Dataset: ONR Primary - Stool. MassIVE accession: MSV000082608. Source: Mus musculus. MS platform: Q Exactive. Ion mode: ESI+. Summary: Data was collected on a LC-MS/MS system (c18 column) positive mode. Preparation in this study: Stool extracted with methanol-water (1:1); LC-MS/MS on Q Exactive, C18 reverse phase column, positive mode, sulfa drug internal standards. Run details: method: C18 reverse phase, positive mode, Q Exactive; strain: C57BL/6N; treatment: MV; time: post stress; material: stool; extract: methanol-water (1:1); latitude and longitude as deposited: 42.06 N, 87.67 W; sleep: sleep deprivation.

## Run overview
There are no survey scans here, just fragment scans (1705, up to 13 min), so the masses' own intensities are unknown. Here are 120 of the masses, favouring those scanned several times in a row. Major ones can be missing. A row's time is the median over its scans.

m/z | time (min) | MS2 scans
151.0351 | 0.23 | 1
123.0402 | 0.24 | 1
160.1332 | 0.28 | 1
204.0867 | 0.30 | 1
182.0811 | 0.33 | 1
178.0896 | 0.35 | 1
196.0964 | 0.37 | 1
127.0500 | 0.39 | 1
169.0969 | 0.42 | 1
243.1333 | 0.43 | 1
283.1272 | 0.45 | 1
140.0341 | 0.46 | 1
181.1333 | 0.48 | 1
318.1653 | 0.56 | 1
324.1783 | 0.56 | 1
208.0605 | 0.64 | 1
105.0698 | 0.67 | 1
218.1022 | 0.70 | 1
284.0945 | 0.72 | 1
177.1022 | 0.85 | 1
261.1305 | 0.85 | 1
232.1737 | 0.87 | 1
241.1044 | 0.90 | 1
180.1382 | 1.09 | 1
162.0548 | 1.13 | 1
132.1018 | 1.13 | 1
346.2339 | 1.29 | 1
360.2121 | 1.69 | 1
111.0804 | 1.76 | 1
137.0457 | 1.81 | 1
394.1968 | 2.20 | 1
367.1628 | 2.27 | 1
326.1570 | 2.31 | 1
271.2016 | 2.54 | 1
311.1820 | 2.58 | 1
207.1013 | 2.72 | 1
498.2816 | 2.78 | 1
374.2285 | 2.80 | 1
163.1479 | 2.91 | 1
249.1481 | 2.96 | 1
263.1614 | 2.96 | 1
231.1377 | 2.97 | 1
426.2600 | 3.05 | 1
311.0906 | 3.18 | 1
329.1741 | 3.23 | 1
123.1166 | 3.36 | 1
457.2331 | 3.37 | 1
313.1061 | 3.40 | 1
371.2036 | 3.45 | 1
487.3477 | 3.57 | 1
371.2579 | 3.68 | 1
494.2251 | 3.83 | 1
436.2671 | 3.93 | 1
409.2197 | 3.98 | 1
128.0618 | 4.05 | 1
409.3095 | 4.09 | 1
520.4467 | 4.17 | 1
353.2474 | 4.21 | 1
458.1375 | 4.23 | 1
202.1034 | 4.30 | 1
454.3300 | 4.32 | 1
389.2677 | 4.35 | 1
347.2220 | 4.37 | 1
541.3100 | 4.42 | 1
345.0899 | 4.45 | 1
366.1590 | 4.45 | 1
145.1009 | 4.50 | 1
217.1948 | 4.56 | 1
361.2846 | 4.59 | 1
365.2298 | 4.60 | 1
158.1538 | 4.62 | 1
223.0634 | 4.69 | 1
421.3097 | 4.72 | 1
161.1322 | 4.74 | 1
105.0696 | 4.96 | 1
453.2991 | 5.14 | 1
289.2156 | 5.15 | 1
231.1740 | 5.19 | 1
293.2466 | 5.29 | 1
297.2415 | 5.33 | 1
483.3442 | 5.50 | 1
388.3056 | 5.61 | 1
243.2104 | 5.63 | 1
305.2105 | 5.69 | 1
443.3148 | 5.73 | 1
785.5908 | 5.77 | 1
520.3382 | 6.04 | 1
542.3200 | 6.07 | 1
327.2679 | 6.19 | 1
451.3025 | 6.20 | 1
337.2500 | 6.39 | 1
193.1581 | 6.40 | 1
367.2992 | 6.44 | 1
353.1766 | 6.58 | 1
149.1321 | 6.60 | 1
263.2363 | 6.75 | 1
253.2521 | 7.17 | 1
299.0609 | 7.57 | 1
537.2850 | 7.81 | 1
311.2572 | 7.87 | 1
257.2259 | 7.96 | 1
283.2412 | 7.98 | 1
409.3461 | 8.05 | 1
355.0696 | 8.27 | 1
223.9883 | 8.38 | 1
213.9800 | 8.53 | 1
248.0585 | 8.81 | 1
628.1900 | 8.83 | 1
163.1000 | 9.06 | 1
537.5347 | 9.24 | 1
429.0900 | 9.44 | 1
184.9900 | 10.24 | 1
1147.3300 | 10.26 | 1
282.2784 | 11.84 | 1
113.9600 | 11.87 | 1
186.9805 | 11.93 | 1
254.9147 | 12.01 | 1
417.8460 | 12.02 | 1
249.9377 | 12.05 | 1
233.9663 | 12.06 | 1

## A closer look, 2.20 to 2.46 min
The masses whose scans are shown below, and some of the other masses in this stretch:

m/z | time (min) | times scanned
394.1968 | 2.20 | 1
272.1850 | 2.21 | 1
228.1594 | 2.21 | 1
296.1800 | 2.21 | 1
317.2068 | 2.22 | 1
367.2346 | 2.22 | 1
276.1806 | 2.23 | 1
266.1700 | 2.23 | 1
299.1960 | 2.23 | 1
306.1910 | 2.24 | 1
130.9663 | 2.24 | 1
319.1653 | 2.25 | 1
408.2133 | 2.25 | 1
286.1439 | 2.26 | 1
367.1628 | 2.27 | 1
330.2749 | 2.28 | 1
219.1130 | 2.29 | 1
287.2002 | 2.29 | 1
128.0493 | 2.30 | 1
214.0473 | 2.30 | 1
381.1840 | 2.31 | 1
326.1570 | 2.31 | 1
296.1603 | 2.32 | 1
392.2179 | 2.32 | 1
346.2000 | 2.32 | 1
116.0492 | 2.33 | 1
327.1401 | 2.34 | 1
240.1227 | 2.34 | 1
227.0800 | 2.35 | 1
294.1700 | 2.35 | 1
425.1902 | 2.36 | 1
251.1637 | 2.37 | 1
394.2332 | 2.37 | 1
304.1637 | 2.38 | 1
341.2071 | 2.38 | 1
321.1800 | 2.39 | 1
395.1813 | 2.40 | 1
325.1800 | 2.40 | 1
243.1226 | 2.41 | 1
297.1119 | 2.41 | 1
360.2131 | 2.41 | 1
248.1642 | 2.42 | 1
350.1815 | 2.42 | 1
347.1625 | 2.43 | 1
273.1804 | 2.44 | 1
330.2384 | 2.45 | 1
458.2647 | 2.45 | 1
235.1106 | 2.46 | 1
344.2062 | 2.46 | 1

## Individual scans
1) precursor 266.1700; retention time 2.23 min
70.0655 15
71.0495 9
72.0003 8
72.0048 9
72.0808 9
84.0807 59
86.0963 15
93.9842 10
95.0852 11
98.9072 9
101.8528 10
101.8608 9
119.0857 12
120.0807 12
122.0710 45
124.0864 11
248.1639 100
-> Low-mass fragments fit 124.0864 C6H10N3+, 122.0710 C6H8N3+, 120.0807 C8H10N+, 119.0857 C9H11+, 95.0852 C7H11+, 86.0963 C5H12N+, 84.0807 C5H10N+, 72.0808 C4H10N+, 71.0495 C4H7O+, 70.0655 C4H8N+. Formula: undetermined. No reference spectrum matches.

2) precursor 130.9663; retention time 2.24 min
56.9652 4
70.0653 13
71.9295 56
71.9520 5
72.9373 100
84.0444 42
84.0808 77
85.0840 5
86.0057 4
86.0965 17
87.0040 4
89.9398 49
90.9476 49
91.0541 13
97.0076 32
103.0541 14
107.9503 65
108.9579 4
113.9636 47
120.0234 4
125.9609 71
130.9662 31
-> Reads as inorganic or metal-containing ion.

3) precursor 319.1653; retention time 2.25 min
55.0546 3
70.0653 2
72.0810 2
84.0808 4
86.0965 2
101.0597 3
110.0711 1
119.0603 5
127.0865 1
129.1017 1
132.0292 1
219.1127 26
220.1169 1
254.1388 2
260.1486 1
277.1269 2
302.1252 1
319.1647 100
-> Best ion formula, uncertain: C17H23N2O4+.
Candidates for C17H23N2O4 [M]+, with the chance of each: O=C(O)CCCCn1c[n+](CCCCC(=O)O)c2ccccc21 (in silico), p=0.15 | other, p=0.85
Assigned peaks: m/z 55.0546 C4H7+ | m/z 70.0653 C4H8N+ | m/z 72.0810 C4H10N+ | m/z 84.0808 C5H10N+ | m/z 86.0965 C5H12N+ | m/z 101.0597 C5H9O2+ | m/z 119.0603 C7H7N2+ | m/z 127.0865 C6H11N2O+ | m/z 132.0292 C4H6NO4+ | m/z 219.1127 C12H15N2O2+ | m/z 254.1388 C13H20NO4+ (C4H3N lost) | m/z 319.1647 C17H23N2O4+ (precursor)

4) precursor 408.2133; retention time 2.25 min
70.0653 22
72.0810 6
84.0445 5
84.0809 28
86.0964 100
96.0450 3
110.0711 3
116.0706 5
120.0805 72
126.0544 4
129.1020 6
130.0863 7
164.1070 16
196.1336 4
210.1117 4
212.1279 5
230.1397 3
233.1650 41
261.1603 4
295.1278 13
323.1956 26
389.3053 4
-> Ion C20H30N3O6+, likely [M+H]+ of C20H29N3O6; structure open. Likely class: Polypeptides.
Candidates for C20H29N3O6 [M+H]+, with the chance of each: Leu-Phe-Glu, CC(C)CC(N)C(=O)NC(Cc1ccccc1)C(=O)NC(CCC(=O)O)C(=O)O, p=0.28 | Ile-Phe-Glu, CCC(C)C(N)C(=O)NC(Cc1ccccc1)C(=O)NC(CCC(=O)O)C(=O)O, p=0.17 | other, p=0.55
Assigned peaks: m/z 70.0653 C4H8N+ | m/z 72.0810 C4H10N+ | m/z 84.0445 C4H6NO+ | m/z 84.0809 C5H10N+ | m/z 86.0964 C5H12N+ | m/z 116.0706 C5H10NO2+ | m/z 120.0805 C8H10N+ | m/z 126.0544 C6H8NO2+ | m/z 129.1020 C6H13N2O+ | m/z 130.0863 C6H12NO2+ | m/z 164.1070 C10H14NO+ | m/z 210.1117 C11H16NO3+ | m/z 212.1279 C11H18NO3+ | m/z 233.1650 C14H21N2O+ | m/z 261.1603 C15H21N2O2+ | m/z 295.1278 C14H19N2O5+ | m/z 323.1956 C17H27N2O4+ (C3H3NO2 lost)

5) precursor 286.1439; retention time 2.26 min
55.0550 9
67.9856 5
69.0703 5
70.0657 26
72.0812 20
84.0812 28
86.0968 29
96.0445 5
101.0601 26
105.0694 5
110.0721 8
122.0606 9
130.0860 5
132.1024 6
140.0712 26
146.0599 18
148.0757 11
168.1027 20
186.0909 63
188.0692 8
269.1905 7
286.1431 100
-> Composition C17H20NO3+; not identified further. This scan alone may not settle the call.
Assigned peaks: m/z 55.0550 C4H7+ | m/z 69.0703 C5H9+ | m/z 70.0657 C4H8N+ | m/z 72.0812 C4H10N+ | m/z 84.0812 C5H10N+ | m/z 86.0968 C5H12N+ | m/z 96.0445 C5H6NO+ | m/z 101.0601 C5H9O2+ | m/z 105.0694 C8H9+ | m/z 122.0606 C7H8NO+ | m/z 130.0860 C6H12NO2+ | m/z 132.1024 C6H14NO2+ | m/z 140.0712 C7H10NO2+ | m/z 146.0599 C9H8NO+ | m/z 148.0757 C9H10NO+ | m/z 168.1027 C9H14NO2+ | m/z 186.0909 C12H12NO+ | m/z 286.1431 C17H20NO3+ (precursor)

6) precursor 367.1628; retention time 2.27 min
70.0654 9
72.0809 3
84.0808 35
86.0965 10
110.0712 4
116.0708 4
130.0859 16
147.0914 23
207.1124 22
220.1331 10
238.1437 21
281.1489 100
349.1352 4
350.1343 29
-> Low-mass fragments fit 147.0914 C9H11N2+, 130.0859 C6H12NO2+, 86.0965 C5H12N+, 84.0808 C5H10N+, 70.0654 C4H8N+. Formula candidates: C19H24N2NaO4+, score 0.18. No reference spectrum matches.

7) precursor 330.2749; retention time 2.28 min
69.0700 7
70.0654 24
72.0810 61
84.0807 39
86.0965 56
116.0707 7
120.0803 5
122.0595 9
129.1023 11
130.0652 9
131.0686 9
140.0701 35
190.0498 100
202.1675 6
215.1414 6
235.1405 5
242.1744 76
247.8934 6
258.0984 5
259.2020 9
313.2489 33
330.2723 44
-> Ion C17H36N3O3+, likely [M+H]+ of C17H35N3O3; structure open.
Candidates for C17H35N3O3 [M+H]+, with the chance of each: NCCCCNCCCNC(=O)CCCCCCCCC(=O)O (in silico), p=0.14 | NCCCNCCCCNC(=O)CCCCCCCCC(=O)O (in silico), p=0.07 | other, p=0.79
Assigned peaks: m/z 69.0700 C5H9+ | m/z 70.0654 C4H8N+ | m/z 72.0810 C4H10N+ | m/z 84.0807 C5H10N+ | m/z 86.0965 C5H12N+ | m/z 116.0707 C5H10NO2+ | m/z 120.0803 C8H10N+ | m/z 122.0595 C7H8NO+ | m/z 129.1023 C6H13N2O+ | m/z 130.0652 C9H8N+ | m/z 140.0701 C7H10NO2+ | m/z 242.1744 C13H24NO3+ (C4H12N2 lost) | m/z 259.2020 C13H27N2O3+ (C4H9N lost) | m/z 313.2489 C17H33N2O3+ (NH3 lost) | m/z 330.2723 C17H36N3O3+ (precursor)

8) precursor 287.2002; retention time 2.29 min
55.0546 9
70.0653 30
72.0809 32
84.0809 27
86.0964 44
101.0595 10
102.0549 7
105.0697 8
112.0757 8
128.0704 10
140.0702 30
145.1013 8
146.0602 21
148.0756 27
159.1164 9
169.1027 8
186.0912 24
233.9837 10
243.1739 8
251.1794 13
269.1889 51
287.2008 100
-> Losses from the precursor: H2O to 269.1889, 2 H2O to 251.1794. Low-mass fragments fit 159.1164 C12H15+, 145.1013 C11H13+, 105.0697 C8H9+, 101.0595 C5H9O2+, 86.0964 C5H12N+, 84.0809 C5H10N+, 72.0809 C4H10N+, 70.0653 C4H8N+, 55.0546 C4H7+. Formula: undetermined. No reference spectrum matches.

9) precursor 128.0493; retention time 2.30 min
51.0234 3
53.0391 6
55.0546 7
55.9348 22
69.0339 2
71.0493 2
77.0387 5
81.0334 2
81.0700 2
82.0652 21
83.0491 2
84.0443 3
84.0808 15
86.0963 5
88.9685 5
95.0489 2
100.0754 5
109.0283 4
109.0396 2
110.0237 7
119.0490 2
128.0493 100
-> Composition C9H6N+; not identified further. Another ion of the same compound would help confirm this.

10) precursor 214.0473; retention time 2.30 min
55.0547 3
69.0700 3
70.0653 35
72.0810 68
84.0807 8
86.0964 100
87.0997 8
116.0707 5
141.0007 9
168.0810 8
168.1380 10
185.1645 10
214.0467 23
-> Best ion formula, uncertain: C10H9NNaO3+. Another ion of the same compound would help confirm this. Some main peaks are unassigned, so the spectrum may be mixed.

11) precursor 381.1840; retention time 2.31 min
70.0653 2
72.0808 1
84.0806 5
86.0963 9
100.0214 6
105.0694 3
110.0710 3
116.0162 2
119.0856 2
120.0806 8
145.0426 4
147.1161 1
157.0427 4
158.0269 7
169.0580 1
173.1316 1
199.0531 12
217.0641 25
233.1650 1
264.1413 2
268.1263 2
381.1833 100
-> Formula candidates: C19H29N2O4S+, score 0.55. If right, neutral C19H28N2O4S, [M+H]+. If C19H29N2O4S+: peaks explained: 264.1413 C15H22NOS+, 233.1650 C14H21N2O+, 217.0641 C8H13N2O3S+, 158.0269 C6H8NO2S+, 157.0427 C6H9N2OS+, 147.1161 C11H15+, 145.0426 C5H9N2OS+, 120.0806 C8H10N+, 119.0856 C9H11+, 116.0162 C4H6NOS+, 105.0694 C8H9+, 100.0214 C4H6NS+, 86.0963 C5H12N+, 84.0806 C5H10N+, 72.0808 C4H10N+, 70.0653 C4H8N+. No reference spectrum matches.

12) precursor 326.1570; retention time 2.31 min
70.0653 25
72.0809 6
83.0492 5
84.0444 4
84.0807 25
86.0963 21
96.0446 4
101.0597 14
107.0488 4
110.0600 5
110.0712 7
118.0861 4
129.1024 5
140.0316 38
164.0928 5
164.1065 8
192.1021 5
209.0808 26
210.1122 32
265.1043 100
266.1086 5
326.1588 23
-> Low-mass fragments fit 164.1065 C10H14NO+, 110.0712 C5H8N3+, 101.0597 C5H9O2+, 86.0963 C5H12N+, 84.0807 C5H10N+, 83.0492 C5H7O+, 72.0809 C4H10N+, 70.0653 C4H8N+. Formula candidates: C14H25NNaO6+, score 0.12. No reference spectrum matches.

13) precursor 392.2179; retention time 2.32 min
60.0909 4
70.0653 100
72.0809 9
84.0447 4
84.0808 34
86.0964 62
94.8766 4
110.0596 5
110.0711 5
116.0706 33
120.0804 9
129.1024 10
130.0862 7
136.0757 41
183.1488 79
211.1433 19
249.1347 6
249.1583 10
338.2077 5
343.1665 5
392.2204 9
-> Ion C20H30N3O5+, likely [M+H]+ of C20H29N3O5; structure open.
Candidates for C20H29N3O5 [M+H]+, with the chance of each: Pro-Ile-Tyr, CCC(C)C(NC(=O)C1CCCN1)C(=O)NC(Cc1ccc(O)cc1)C(=O)O, p=0.25 | Pro-Leu-Tyr, CC(C)CC(NC(=O)C1CCCN1)C(=O)NC(Cc1ccc(O)cc1)C(=O)O, p=0.06 | other, p=0.69
Assigned peaks: m/z 70.0653 C4H8N+ | m/z 72.0809 C4H10N+ | m/z 84.0447 C4H6NO+ | m/z 84.0808 C5H10N+ | m/z 86.0964 C5H12N+ | m/z 110.0596 C6H8NO+ | m/z 110.0711 C5H8N3+ | m/z 116.0706 C5H10NO2+ | m/z 120.0804 C8H10N+ | m/z 129.1024 C6H13N2O+ | m/z 130.0862 C6H12NO2+ | m/z 136.0757 C8H10NO+ | m/z 183.1488 C10H19N2O+ | m/z 211.1433 C11H19N2O2+ | m/z 338.2077 C17H28N3O4+ (C3H2O lost) | m/z 392.2204 C20H30N3O5+ (precursor)

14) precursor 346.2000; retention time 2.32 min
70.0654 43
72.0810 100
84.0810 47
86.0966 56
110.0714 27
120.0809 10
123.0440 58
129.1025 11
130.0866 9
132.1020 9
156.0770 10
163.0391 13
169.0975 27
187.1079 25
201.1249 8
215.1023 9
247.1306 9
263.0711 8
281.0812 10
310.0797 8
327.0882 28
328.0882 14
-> Low-mass fragments fit 169.0975 C8H13N2O2+, 132.1020 C6H14NO2+, 130.0866 C6H12NO2+, 129.1025 C6H13N2O+, 123.0440 C7H7O2+, 120.0809 C8H10N+, 110.0714 C5H8N3+, 86.0966 C5H12N+, 84.0810 C5H10N+, 72.0810 C4H10N+, 70.0654 C4H8N+. Formula: undetermined. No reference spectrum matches.

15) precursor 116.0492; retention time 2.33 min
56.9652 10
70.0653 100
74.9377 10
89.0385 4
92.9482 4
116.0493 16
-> Best ion formula, uncertain: C8H6N+. May be an in-source fragment. Some main peaks are unassigned, so the spectrum may be mixed.

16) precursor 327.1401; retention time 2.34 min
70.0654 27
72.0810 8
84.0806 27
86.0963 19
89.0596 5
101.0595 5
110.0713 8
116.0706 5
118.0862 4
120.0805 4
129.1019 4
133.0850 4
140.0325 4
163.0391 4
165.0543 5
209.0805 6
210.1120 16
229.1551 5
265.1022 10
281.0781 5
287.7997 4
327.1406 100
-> Low-mass fragments fit 129.1019 C6H13N2O+, 120.0805 C8H10N+, 118.0862 C5H12NO2+, 116.0706 C5H10NO2+, 110.0713 C5H8N3+, 101.0595 C5H9O2+, 89.0596 C4H9O2+, 86.0963 C5H12N+, 84.0806 C5H10N+, 72.0810 C4H10N+, 70.0654 C4H8N+. Formula: undetermined. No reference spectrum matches.

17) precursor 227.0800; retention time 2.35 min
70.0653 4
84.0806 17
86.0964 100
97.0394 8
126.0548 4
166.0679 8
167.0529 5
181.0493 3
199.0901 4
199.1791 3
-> Low-mass fragments fit 97.0394 C4H5N2O+, 86.0964 C5H12N+, 84.0806 C5H10N+. Formula: undetermined. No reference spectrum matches.

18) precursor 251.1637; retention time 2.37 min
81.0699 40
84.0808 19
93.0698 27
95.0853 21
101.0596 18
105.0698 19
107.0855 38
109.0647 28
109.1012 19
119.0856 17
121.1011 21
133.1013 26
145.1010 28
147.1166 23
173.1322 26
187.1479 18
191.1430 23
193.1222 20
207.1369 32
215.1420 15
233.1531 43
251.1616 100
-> Losses from the precursor: H2O to 233.1531, 2 H2O to 215.1420, C2H4O2 to 191.1430, CH2O2 + H2O to 187.1479. Low-mass fragments fit 173.1322 C13H17+, 147.1166 C11H15+, 145.1010 C11H13+, 133.1013 C10H13+, 121.1011 C9H13+, 119.0856 C9H11+, 109.1012 C8H13+, 109.0647 C7H9O+, 107.0855 C8H11+, 105.0698 C8H9+, 101.0596 C5H9O2+, 95.0853 C7H11+, 93.0698 C7H9+, 84.0808 C5H10N+, 81.0699 C6H9+. Formula: undetermined. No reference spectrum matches.

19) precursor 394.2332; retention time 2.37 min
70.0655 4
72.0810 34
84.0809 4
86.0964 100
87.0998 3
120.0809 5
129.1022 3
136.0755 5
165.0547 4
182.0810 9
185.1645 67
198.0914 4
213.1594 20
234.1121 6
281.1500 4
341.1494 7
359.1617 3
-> Tentatively Leu-Val-Tyr, CC(C)CC(N)C(=O)NC(C(=O)NC(Cc1ccc(O)cc1)C(=O)O)C(C)C or a related isomer (C20H31N3O5, [M+H]+). Likely class: Polypeptides.
Candidates for C20H31N3O5 [M+H]+, with the chance of each: Leu-Val-Tyr, CC(C)CC(N)C(=O)NC(C(=O)NC(Cc1ccc(O)cc1)C(=O)O)C(C)C, p=0.41 | Ile-Val-Tyr, CCC(C)C(N)C(=O)NC(C(=O)NC(Cc1ccc(O)cc1)C(=O)O)C(C)C, p=0.12 | other, p=0.47
Assigned peaks: m/z 72.0810 C4H10N+ | m/z 84.0809 C5H10N+ | m/z 86.0964 C5H12N+ | m/z 120.0809 C8H10N+ | m/z 136.0755 C8H10NO+ | m/z 182.0810 C9H12NO3+ | m/z 185.1645 C10H21N2O+ | m/z 213.1594 C11H21N2O2+ | m/z 234.1121 C13H16NO3+

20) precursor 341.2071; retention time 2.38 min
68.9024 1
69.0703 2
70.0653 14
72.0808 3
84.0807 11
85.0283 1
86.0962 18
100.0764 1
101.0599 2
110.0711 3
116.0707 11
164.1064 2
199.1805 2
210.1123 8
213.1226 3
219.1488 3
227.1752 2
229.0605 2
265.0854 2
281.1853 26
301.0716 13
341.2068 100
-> Losses from the precursor: C2H4O2 to 281.1853. Low-mass fragments fit 116.0707 C5H10NO2+, 110.0711 C5H8N3+, 101.0599 C5H9O2+, 86.0962 C5H12N+, 85.0283 C4H5O2+, 84.0807 C5H10N+, 72.0808 C4H10N+, 70.0653 C4H8N+, 69.0703 C5H9+. Formula candidates: C17H29N2O5+, score 0.20. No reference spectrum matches.

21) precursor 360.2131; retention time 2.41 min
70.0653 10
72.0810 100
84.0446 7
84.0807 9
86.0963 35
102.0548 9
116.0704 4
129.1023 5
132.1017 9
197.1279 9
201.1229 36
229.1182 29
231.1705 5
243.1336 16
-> Ion C16H30N3O6+, likely [M+H]+ of C16H29N3O6; structure open.
Candidates for C16H29N3O6 [M+H]+, with the chance of each: Val-Glu-Ile, CCC(C)C(NC(=O)C(CCC(=O)O)NC(=O)C(N)C(C)C)C(=O)O, p=0.07 | Glu-Val-Ile, CCC(C)C(NC(=O)C(NC(=O)C(N)CCC(=O)O)C(C)C)C(=O)O, p=0.03 | other, p=0.90
Assigned peaks: m/z 70.0653 C4H8N+ | m/z 72.0810 C4H10N+ | m/z 84.0446 C4H6NO+ | m/z 84.0807 C5H10N+ | m/z 86.0963 C5H12N+ | m/z 102.0548 C4H8NO2+ | m/z 116.0704 C5H10NO2+ | m/z 129.1023 C6H13N2O+ | m/z 132.1017 C6H14NO2+ | m/z 197.1279 C10H17N2O2+ | m/z 201.1229 C9H17N2O3+ | m/z 229.1182 C10H17N2O4+ | m/z 231.1705 C11H23N2O3+ | m/z 243.1336 C11H19N2O4+

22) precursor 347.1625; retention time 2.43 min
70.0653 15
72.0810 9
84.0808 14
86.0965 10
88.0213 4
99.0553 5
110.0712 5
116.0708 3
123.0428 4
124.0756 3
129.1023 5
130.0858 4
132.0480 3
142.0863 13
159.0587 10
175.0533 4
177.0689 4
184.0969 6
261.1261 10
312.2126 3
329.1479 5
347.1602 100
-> Formula candidates: C15H27N2O5S+, score 0.74. If right, neutral C15H26N2O5S, [M+H]+. If C15H27N2O5S+: fragments: 261.1261 C11H21N2O3S+, 184.0969 C9H14NO3+, 159.0587 C6H11N2OS+, 142.0863 C7H12NO2+, 132.0480 C5H10NOS+, 130.0858 C6H12NO2+, 129.1023 C6H13N2O+, 124.0756 C7H10NO+, 116.0708 C5H10NO2+, 99.0553 C4H7N2O+, 88.0213 C3H6NS+, 86.0965 C5H12N+, 84.0808 C5H10N+, 72.0810 C4H10N+, 70.0653 C4H8N+. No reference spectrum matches.

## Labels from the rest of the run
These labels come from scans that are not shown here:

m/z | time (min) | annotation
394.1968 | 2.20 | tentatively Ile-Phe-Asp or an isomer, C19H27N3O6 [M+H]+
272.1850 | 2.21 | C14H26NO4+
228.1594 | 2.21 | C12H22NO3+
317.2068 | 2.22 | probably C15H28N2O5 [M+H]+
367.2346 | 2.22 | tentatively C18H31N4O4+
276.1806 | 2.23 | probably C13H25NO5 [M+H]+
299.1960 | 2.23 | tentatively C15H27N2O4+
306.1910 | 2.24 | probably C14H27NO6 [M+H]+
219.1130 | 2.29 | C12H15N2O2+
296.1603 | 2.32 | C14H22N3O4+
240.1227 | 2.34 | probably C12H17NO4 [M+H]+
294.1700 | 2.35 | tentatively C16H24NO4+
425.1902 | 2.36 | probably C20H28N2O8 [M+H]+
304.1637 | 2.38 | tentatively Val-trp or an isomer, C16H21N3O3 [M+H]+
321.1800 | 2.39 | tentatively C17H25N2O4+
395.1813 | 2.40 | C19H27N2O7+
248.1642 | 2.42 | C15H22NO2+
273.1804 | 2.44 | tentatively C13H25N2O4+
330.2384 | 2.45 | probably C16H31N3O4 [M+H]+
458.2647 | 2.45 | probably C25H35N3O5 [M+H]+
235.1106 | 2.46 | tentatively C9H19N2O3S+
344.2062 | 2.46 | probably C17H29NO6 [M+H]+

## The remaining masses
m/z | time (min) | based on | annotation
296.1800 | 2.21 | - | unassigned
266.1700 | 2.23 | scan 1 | unassigned
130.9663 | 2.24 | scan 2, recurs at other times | probably an inorganic or metal-containing ion (perhaps background, or a peak's tail)
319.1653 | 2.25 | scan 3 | tentatively C17H23N2O4+
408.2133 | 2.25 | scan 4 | probably C20H29N3O6 [M+H]+
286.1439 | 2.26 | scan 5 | probably C17H20NO3+
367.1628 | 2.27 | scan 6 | unassigned
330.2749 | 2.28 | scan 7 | probably C17H35N3O3 [M+H]+
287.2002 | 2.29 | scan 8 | unassigned
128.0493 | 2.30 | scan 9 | probably C9H6N+
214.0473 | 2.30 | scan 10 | tentatively C10H9NNaO3+ (the spectrum may be mixed)
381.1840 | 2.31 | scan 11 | unassigned
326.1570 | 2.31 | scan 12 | unassigned
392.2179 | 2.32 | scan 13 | probably C20H29N3O5 [M+H]+
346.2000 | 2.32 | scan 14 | unassigned
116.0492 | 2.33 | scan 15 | tentatively C8H6N+ (the spectrum may be mixed)
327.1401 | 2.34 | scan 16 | unassigned
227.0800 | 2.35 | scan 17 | unassigned
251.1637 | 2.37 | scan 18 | unassigned
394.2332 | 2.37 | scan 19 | tentatively Leu-Val-Tyr or an isomer, C20H31N3O5 [M+H]+
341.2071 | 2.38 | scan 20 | unassigned
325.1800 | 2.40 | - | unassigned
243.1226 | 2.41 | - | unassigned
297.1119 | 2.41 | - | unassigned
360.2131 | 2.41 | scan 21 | probably C16H29N3O6 [M+H]+
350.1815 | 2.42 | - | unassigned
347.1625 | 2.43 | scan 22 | unassigned